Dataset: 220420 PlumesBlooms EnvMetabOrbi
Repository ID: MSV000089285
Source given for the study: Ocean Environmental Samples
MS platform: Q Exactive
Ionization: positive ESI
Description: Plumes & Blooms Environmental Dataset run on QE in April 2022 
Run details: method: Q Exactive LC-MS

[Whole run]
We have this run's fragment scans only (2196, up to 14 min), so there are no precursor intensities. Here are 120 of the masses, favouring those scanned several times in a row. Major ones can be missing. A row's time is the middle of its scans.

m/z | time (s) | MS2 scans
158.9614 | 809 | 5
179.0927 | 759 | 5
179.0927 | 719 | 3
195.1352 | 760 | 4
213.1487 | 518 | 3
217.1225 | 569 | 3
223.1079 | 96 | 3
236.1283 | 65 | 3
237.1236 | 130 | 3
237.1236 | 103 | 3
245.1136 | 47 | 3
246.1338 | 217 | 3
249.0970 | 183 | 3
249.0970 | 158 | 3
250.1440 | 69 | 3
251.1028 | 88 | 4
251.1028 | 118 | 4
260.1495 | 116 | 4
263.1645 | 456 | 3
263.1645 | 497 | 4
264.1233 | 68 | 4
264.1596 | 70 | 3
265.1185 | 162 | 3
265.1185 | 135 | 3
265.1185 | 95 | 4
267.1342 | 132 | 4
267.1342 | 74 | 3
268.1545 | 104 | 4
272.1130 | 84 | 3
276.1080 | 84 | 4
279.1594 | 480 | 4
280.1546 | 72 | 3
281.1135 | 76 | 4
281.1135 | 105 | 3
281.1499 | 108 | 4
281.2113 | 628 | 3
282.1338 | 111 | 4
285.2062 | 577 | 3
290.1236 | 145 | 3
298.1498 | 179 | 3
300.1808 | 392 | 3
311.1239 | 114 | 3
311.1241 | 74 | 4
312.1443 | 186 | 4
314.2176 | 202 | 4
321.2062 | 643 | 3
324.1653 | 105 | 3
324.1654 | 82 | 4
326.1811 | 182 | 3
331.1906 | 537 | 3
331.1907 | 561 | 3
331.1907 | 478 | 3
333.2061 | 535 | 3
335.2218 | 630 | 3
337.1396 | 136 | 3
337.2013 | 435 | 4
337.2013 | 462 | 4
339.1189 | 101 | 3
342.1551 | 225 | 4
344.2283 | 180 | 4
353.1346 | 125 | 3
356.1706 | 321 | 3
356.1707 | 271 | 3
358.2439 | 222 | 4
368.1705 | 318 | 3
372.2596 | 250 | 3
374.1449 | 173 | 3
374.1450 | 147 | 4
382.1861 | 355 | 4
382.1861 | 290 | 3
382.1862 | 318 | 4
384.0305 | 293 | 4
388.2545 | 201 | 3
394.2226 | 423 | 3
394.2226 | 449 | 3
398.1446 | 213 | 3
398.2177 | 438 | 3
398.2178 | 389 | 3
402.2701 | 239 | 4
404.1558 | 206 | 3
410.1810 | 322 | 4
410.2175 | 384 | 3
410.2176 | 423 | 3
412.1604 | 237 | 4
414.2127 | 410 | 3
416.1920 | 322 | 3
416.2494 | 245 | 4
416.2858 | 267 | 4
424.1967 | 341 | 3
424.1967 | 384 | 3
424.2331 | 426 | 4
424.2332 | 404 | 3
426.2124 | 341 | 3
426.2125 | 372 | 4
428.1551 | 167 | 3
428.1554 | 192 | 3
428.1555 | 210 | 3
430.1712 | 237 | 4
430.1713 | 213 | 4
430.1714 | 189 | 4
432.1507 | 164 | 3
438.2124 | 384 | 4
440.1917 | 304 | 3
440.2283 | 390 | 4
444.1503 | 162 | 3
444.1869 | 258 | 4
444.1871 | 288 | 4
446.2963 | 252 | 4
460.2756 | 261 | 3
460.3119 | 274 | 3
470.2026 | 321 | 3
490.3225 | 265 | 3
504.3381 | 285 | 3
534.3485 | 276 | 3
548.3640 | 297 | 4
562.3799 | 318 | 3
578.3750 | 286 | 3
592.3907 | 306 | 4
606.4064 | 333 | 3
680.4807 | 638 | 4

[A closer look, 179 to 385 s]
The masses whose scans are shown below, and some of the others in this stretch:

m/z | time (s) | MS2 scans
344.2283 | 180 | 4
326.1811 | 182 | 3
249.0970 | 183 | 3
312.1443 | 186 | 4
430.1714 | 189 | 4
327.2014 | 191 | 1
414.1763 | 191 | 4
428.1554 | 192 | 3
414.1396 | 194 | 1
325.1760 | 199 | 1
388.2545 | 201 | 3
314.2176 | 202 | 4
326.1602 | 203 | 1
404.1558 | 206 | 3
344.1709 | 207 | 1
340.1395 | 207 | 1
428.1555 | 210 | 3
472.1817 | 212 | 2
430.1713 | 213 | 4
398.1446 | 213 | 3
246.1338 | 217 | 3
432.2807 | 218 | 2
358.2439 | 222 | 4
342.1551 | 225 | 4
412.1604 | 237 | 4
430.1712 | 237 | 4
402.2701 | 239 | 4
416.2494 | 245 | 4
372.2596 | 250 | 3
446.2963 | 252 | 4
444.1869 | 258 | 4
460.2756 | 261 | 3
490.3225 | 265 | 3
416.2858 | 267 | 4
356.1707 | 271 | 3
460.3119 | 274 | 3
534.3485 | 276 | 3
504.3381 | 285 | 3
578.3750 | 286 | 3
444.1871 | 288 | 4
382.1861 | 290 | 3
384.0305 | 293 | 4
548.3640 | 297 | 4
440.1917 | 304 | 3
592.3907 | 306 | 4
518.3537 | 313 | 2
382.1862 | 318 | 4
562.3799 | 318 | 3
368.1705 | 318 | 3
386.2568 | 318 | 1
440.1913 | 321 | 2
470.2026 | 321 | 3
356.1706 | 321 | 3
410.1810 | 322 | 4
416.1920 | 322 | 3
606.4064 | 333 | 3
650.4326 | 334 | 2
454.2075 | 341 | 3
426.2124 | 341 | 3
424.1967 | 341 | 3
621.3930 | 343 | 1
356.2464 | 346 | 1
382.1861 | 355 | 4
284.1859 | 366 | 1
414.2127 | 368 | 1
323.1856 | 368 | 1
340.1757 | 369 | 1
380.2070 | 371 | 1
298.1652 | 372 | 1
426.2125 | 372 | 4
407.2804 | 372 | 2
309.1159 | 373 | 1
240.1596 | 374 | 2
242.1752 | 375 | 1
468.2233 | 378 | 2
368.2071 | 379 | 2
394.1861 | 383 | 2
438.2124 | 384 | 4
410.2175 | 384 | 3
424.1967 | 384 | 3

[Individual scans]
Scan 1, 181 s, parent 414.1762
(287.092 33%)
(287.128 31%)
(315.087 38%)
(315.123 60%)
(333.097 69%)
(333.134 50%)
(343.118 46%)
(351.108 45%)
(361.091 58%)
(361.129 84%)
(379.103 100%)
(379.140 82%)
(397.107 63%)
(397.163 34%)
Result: Likely formula C19H24O9 ([M+NH4]+, ion C19H28NO9+).
Annotated peaks:
  287.092 C16H15O5+
  287.128 C17H19O4+
  315.087 C17H15O6+
  315.123 C18H19O5+
  333.097 C17H17O7+
  333.134 C18H21O6+
  343.118 C19H19O6+
  351.108 C17H19O8+
  361.129 C19H21O7+
  379.140 C19H23O8+

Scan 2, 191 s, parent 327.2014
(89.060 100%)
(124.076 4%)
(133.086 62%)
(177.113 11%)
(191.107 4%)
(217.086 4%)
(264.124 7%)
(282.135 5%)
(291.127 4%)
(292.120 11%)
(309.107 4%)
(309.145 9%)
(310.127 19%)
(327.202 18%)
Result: [M+H]+ of C14H30O8; a weak lead is heptaethylene glycol, OCCOCCOCCOCCOCCOCCOCCO or something close to it.
Chance of each structure for C14H30O8 [M+H]+:
  heptaethylene glycol, OCCOCCOCCOCCOCCOCCOCCO 0.14
  none of these 0.86
Annotated peaks:
  89.060 C4H9O2+
  133.086 C6H13O3+
  177.113 C8H17O4+
  327.202 C14H31O8+ precursor

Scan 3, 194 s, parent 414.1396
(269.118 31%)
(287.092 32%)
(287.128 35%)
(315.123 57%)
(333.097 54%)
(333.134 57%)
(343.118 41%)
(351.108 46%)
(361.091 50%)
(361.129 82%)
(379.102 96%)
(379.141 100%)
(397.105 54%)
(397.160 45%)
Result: Likely formula C18H20O10 ([M+NH4]+, ion C18H24NO10+).
Annotated peaks:
  269.118 C17H17O3+
  287.092 C16H15O5+
  287.128 C17H19O4+
  333.097 C17H17O7+
  351.108 C17H19O8+
  361.091 C18H17O8+
  379.102 C18H19O9+

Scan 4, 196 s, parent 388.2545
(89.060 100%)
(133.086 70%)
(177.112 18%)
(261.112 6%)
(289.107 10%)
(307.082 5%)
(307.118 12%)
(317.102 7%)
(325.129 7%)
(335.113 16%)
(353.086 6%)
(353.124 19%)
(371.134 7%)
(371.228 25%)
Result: Tentatively Octaethylene glycol, OCCOCCOCCOCCOCCOCCOCCOCCO (C16H34O9, [M+NH4]+).
Chance of each structure for C16H34O9 [M+NH4]+:
  Octaethylene glycol, OCCOCCOCCOCCOCCOCCOCCOCCO 0.61
  none of these 0.39
Annotated peaks:
  89.060 C4H9O2+
  133.086 C6H13O3+
  177.112 C8H17O4+
  371.228 C16H35O9+

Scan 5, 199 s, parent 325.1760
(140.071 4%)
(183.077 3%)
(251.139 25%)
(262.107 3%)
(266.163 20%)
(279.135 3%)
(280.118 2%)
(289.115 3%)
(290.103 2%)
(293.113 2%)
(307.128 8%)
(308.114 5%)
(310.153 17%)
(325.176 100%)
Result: Best ion formula, uncertain: C16H25N2O5+.
Annotated peaks:
  140.071 C7H10NO2+
  183.077 C8H11N2O3+
  251.139 C13H19N2O3+
  262.107 C14H16NO4+
  266.163 C14H22N2O3+•
  280.118 C14H18NO5+
  310.153 C15H22N2O5+•
  325.176 C16H25N2O5+ precursor

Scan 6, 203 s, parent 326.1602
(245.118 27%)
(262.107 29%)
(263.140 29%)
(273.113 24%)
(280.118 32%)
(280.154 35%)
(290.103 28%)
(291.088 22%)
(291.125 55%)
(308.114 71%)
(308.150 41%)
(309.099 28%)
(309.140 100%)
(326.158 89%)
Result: Neutral losses: H2O to 308.150, C2H6O to 280.118. Formula: undetermined. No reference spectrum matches.

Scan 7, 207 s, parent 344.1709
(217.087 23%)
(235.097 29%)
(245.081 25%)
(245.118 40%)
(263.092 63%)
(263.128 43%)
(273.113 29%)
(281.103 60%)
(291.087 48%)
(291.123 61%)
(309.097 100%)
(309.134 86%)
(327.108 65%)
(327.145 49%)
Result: The ion is C16H26NO7+.
Annotated peaks:
  217.087 C13H13O3+
  235.097 C13H15O4+
  245.081 C14H13O4+
  245.118 C15H17O3+
  263.092 C14H15O5+
  263.128 C15H19O4+
  273.113 C16H17O4+
  281.103 C14H17O6+
  291.123 C16H19O5+
  309.134 C16H21O6+
  327.145 C16H23O7+

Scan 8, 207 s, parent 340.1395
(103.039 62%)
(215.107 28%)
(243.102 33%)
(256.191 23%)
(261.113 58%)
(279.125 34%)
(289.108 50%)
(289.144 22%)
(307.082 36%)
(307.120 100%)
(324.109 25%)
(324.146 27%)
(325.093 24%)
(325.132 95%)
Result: Best ion formula, uncertain: C16H22NO7+.

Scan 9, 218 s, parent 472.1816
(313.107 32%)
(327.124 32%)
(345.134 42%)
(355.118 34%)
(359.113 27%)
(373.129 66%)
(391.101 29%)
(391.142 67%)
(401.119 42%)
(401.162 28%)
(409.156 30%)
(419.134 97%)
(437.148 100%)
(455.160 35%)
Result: Likely formula C21H26O11 ([M+NH4]+, ion C21H30NO11+).
Annotated peaks:
  313.107 C18H17O5+
  327.124 C19H19O5+
  345.134 C19H21O6+
  355.118 C20H19O6+
  359.113 C19H19O7+
  373.129 C20H21O7+
  419.134 C21H23O9+

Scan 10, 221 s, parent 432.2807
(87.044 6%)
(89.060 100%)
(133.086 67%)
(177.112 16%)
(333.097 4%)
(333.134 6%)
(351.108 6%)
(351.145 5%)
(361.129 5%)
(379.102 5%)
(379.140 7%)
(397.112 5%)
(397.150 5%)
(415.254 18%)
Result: Best ion formula, uncertain: C18H42NO10+. This ion alone may not settle the call.
Annotated peaks:
  87.044 C4H7O2+
  89.060 C4H9O2+
  133.086 C6H13O3+
  177.112 C8H17O4+
  415.254 C18H39O10+

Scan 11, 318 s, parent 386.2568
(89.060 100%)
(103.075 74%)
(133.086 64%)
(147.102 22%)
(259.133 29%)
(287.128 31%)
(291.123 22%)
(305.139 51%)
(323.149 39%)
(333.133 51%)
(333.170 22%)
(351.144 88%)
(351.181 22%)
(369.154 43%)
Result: Small ions: 147.102 C7H15O3+, 133.086 C6H13O3+, 103.075 C5H11O2+, 89.060 C4H9O2+. Formula: undetermined. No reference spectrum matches.

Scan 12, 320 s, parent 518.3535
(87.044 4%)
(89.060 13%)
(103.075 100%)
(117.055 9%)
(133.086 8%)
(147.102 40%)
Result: Likely formula C23H48O11 ([M+NH4]+, ion C23H52NO11+).
Chance of each structure for C23H48O11 [M+NH4]+:
  CCOCCOCCOCCOCCOCCOCCOCCOCCOCCOCCOC 0.10
  COCCOCCOCCOCCCOCCOCCOCCOCCOCCOCCOC (in silico) 0.09
  none of these 0.81
Annotated peaks:
  87.044 C4H7O2+
  89.060 C4H9O2+
  103.075 C5H11O2+
  117.055 C5H9O3+
  133.086 C6H13O3+
  147.102 C7H15O3+

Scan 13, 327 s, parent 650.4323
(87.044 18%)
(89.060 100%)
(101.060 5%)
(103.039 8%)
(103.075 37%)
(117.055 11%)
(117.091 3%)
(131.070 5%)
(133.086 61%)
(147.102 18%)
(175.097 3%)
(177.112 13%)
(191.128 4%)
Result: Likely formula C29H60O14 ([M+NH4]+, ion C29H64NO14+). Likely class: Organooxygen compounds.
Annotated peaks:
  87.044 C4H7O2+
  89.060 C4H9O2+
  101.060 C5H9O2+
  103.039 C4H7O3+
  103.075 C5H11O2+
  117.055 C5H9O3+
  131.070 C6H11O3+
  133.086 C6H13O3+
  147.102 C7H15O3+
  177.112 C8H17O4+
  191.128 C9H19O4+

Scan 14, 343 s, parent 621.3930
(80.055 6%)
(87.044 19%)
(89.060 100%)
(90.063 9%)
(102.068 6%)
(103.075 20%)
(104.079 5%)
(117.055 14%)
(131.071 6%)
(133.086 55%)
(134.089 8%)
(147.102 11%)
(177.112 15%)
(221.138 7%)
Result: Small ions: 147.102 C7H15O3+, 133.086 C6H13O3+, 131.071 C6H11O3+, 117.055 C5H9O3+, 103.075 C5H11O2+, 89.060 C4H9O2+, 87.044 C4H7O2+. Tentative formulas, best first: C35H58O7P+ 0.22. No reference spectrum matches.

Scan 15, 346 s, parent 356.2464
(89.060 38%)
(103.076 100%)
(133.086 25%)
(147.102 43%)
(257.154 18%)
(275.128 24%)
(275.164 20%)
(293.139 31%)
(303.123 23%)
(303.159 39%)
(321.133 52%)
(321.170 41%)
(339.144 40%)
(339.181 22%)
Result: Small ions: 147.102 C7H15O3+, 133.086 C6H13O3+, 103.076 C5H11O2+, 89.060 C4H9O2+. Formula: undetermined. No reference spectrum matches.

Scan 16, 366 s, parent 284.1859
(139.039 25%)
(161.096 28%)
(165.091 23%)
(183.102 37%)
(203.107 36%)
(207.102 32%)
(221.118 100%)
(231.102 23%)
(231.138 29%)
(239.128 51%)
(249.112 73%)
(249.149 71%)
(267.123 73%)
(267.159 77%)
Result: Likely formula C15H22O4 ([M+NH4]+, ion C15H26NO4+).
Annotated peaks:
  139.039 C7H7O3+
  165.091 C10H13O2+
  183.102 C10H15O3+
  203.107 C13H15O2+
  207.102 C12H15O3+
  221.118 C13H17O3+
  231.138 C15H19O2+
  239.128 C13H19O4+
  249.149 C15H21O3+
  267.159 C15H23O4+

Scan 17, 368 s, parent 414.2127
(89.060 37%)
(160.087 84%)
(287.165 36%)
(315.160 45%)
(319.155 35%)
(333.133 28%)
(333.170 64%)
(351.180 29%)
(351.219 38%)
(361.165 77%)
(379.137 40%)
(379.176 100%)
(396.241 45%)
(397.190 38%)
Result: Likely formula C20H28O8 ([M+NH4]+, ion C20H32NO8+).
Annotated peaks:
  89.060 C4H9O2+
  287.165 C18H23O3+
  315.160 C19H23O4+
  319.155 C18H23O5+
  333.133 C18H21O6+
  333.170 C19H25O5+
  351.180 C19H27O6+
  361.165 C20H25O6+
  379.176 C20H27O7+

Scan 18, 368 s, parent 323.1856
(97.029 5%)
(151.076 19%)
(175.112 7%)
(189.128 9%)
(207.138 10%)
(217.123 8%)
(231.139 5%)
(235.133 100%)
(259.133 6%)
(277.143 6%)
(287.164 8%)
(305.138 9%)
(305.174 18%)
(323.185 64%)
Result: The ion is C18H27O5+.
Annotated peaks:
  97.029 C5H5O2+
  151.076 C9H11O2+
  175.112 C12H15O+
  189.128 C13H17O+
  207.138 C13H19O2+
  217.123 C14H17O2+
  231.139 C15H19O2+
  235.133 C14H19O3+
  259.133 C16H19O3+
  277.143 C16H21O4+
  287.164 C18H23O3+
  305.174 C18H25O4+
  323.185 C18H27O5+ precursor

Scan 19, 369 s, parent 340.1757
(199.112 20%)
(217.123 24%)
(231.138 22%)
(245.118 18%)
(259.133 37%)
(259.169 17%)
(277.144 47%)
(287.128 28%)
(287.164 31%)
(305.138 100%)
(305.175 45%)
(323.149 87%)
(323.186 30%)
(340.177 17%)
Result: Likely formula C17H22O6 ([M+NH4]+, ion C17H26NO6+).
Annotated peaks:
  199.112 C14H15O+
  217.123 C14H17O2+
  231.138 C15H19O2+
  245.118 C15H17O3+
  259.133 C16H19O3+
  277.144 C16H21O4+
  287.128 C17H19O4+
  305.138 C17H21O5+
  323.149 C17H23O6+
  340.177 C17H26NO6+ precursor

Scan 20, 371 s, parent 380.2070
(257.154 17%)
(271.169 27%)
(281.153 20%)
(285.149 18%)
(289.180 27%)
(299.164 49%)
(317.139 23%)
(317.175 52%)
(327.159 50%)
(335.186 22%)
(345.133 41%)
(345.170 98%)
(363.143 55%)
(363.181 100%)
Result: Likely formula C20H26O6 ([M+NH4]+, ion C20H30NO6+).
Annotated peaks:
  257.154 C17H21O2+
  271.169 C18H23O2+
  281.153 C19H21O2+
  285.149 C18H21O3+
  289.180 C18H25O3+
  299.164 C19H23O3+
  317.139 C18H21O5+
  317.175 C19H25O4+
  327.159 C20H23O4+
  335.186 C19H27O5+
  345.170 C20H25O5+
  363.181 C20H27O6+

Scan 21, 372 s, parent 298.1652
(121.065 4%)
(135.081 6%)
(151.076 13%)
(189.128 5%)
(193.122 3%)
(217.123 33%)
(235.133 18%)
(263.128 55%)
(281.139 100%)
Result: Likely formula C15H20O5 ([M+NH4]+, ion C15H24NO5+).
Annotated peaks:
  135.081 C9H11O+
  151.076 C9H11O2+
  189.128 C13H17O+
  217.123 C14H17O2+
  235.133 C14H19O3+
  263.128 C15H19O4+
  281.139 C15H21O5+

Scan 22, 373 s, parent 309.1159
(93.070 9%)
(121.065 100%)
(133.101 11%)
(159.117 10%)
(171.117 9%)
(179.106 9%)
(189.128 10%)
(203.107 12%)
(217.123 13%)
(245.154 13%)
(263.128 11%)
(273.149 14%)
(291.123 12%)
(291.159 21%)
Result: Small ions: 171.117 C13H15+, 159.117 C12H15+, 133.101 C10H13+, 121.065 C8H9O+, 93.070 C7H9+. Tentative formulas, best first: C16H21O4S+ 0.08. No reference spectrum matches.

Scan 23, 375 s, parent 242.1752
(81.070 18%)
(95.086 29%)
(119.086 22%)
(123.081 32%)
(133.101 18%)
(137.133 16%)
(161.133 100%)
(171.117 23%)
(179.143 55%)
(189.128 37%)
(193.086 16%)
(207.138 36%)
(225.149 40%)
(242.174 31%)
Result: The ion is C13H24NO3+.
Annotated peaks:
  81.070 C6H9+
  95.086 C7H11+
  119.086 C9H11+
  123.081 C8H11O+
  133.101 C10H13+
  137.133 C10H17+
  161.133 C12H17+
  171.117 C13H15+
  179.143 C12H19O+
  189.128 C13H17O+
  207.138 C13H19O2+
  225.149 C13H21O3+
  242.174 C13H24NO3+ precursor

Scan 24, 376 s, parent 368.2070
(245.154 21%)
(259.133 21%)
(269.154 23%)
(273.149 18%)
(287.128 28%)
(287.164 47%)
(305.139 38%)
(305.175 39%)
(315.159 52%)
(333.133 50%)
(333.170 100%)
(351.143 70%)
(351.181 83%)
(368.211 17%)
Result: Likely formula C19H26O6 ([M+NH4]+, ion C19H30NO6+).
Annotated peaks:
  245.154 C16H21O2+
  259.133 C16H19O3+
  269.154 C18H21O2+
  273.149 C17H21O3+
  287.128 C17H19O4+
  287.164 C18H23O3+
  305.139 C17H21O5+
  305.175 C18H25O4+
  315.159 C19H23O4+
  333.170 C19H25O5+
  351.181 C19H27O6+
  368.211 C19H30NO6+ precursor

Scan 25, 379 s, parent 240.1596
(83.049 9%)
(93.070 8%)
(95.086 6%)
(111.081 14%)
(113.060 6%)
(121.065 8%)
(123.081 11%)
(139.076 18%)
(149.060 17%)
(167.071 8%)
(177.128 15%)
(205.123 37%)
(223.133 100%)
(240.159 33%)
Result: The ion is C13H22NO3+.
Annotated peaks:
  83.049 C5H7O+
  93.070 C7H9+
  95.086 C7H11+
  111.081 C7H11O+
  113.060 C6H9O2+
  121.065 C8H9O+
  123.081 C8H11O+
  139.076 C8H11O2+
  167.071 C9H11O3+
  177.128 C12H17O+
  205.123 C13H17O2+
  223.133 C13H19O3+
  240.159 C13H22NO3+ precursor

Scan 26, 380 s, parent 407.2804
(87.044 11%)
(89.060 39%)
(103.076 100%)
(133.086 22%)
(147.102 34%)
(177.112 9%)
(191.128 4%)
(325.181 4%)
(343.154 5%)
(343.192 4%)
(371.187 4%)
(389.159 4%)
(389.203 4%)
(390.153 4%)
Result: Small ions: 147.102 C7H15O3+, 133.086 C6H13O3+, 103.076 C5H11O2+, 89.060 C4H9O2+, 87.044 C4H7O2+. Tentative formulas, best first: C24H39O5+ 0.22. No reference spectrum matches.

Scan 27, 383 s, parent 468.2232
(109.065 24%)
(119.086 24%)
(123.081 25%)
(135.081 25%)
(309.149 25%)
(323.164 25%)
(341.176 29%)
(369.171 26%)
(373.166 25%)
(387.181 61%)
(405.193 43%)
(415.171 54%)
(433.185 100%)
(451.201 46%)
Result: Likely formula C23H30O9 ([M+NH4]+, ion C23H34NO9+).
Annotated peaks:
  109.065 C7H9O+
  119.086 C9H11+
  123.081 C8H11O+
  135.081 C9H11O+
  309.149 C20H21O3+
  323.164 C21H23O3+
  341.176 C21H25O4+
  369.171 C22H25O5+
  387.181 C22H27O6+
  433.185 C23H29O8+

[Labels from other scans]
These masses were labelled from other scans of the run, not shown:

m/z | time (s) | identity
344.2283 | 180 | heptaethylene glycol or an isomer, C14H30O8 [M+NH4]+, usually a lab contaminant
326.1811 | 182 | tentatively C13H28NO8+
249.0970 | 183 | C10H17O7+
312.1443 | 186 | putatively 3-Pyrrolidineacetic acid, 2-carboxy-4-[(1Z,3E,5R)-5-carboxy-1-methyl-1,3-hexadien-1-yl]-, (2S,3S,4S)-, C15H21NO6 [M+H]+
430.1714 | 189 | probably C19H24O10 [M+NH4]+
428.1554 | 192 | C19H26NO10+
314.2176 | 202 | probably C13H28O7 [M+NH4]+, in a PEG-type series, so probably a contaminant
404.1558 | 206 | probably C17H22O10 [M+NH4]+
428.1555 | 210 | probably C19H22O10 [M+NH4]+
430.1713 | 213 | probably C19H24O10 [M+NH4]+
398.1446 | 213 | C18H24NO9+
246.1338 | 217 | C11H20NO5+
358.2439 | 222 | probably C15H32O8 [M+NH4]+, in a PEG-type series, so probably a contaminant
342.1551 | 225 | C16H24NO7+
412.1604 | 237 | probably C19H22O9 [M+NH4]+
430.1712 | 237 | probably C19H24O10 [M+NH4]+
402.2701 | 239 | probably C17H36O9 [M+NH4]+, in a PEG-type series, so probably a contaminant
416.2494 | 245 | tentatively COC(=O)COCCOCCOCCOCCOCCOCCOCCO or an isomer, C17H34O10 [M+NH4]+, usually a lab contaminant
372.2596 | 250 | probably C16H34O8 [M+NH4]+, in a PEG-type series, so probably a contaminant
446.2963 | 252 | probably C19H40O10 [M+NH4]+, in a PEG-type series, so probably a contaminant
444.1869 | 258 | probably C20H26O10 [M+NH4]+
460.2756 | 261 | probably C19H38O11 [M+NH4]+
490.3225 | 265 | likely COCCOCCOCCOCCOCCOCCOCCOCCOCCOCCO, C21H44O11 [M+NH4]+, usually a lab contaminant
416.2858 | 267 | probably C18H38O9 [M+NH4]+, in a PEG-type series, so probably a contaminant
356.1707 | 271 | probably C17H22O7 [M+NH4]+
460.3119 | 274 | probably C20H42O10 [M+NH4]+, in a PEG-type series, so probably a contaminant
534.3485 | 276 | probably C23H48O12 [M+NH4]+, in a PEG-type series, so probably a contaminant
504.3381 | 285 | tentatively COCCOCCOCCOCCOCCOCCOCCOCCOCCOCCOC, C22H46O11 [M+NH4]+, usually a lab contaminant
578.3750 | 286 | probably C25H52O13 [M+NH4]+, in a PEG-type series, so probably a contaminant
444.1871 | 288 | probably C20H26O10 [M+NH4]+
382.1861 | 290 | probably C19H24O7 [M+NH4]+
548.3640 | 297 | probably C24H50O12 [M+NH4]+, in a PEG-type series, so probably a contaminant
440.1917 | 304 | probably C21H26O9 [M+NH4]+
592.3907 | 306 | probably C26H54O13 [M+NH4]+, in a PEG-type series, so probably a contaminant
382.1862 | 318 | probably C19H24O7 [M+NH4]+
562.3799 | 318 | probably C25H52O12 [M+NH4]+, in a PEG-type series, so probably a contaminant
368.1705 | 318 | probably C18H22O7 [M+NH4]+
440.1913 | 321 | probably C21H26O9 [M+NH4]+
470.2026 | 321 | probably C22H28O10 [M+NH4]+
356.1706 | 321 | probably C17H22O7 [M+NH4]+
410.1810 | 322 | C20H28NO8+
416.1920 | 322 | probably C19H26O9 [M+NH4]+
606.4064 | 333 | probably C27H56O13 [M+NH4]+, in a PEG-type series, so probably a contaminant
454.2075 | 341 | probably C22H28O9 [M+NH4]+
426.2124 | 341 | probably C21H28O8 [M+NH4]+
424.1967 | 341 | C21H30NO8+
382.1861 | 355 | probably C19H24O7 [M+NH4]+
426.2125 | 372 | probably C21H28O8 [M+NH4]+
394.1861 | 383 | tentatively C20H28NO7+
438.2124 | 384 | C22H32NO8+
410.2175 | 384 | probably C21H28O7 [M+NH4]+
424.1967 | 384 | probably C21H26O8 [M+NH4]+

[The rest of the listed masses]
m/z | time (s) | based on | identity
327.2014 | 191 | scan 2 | tentatively heptaethylene glycol or an isomer, C14H30O8 [M+H]+, usually a lab contaminant
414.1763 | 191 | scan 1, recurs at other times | probably C19H24O9 [M+NH4]+ (perhaps background, or a peak's tail)
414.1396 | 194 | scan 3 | probably C18H20O10 [M+NH4]+
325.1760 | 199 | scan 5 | tentatively C16H25N2O5+
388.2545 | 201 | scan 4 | tentatively Octaethylene glycol, C16H34O9 [M+NH4]+, usually a lab contaminant
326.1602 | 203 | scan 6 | unknown
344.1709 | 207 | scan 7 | C16H26NO7+
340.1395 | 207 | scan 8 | tentatively C16H22NO7+
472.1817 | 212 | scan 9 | probably C21H26O11 [M+NH4]+
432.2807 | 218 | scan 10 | tentatively C18H42NO10+
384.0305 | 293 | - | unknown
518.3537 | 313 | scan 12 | probably C23H48O11 [M+NH4]+, in a PEG-type series, so probably a contaminant
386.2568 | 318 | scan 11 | unknown
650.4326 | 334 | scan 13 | probably C29H60O14 [M+NH4]+, in a PEG-type series, so probably a contaminant
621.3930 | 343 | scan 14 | unknown
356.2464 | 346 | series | probably an ethoxylated polymer, in a series 44.026 Da apart in neutral mass
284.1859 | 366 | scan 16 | probably C15H22O4 [M+NH4]+
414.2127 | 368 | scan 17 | probably C20H28O8 [M+NH4]+
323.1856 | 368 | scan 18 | C18H27O5+
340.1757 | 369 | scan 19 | probably C17H22O6 [M+NH4]+
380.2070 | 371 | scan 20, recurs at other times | probably C20H26O6 [M+NH4]+ (perhaps background, or a peak's tail)
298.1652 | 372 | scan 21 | probably C15H20O5 [M+NH4]+
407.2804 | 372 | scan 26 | unknown
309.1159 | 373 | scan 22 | unknown
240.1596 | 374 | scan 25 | C13H22NO3+
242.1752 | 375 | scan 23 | C13H24NO3+
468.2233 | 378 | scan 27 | probably C23H30O9 [M+NH4]+
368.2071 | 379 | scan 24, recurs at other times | probably C19H26O6 [M+NH4]+ (perhaps background, or a peak's tail)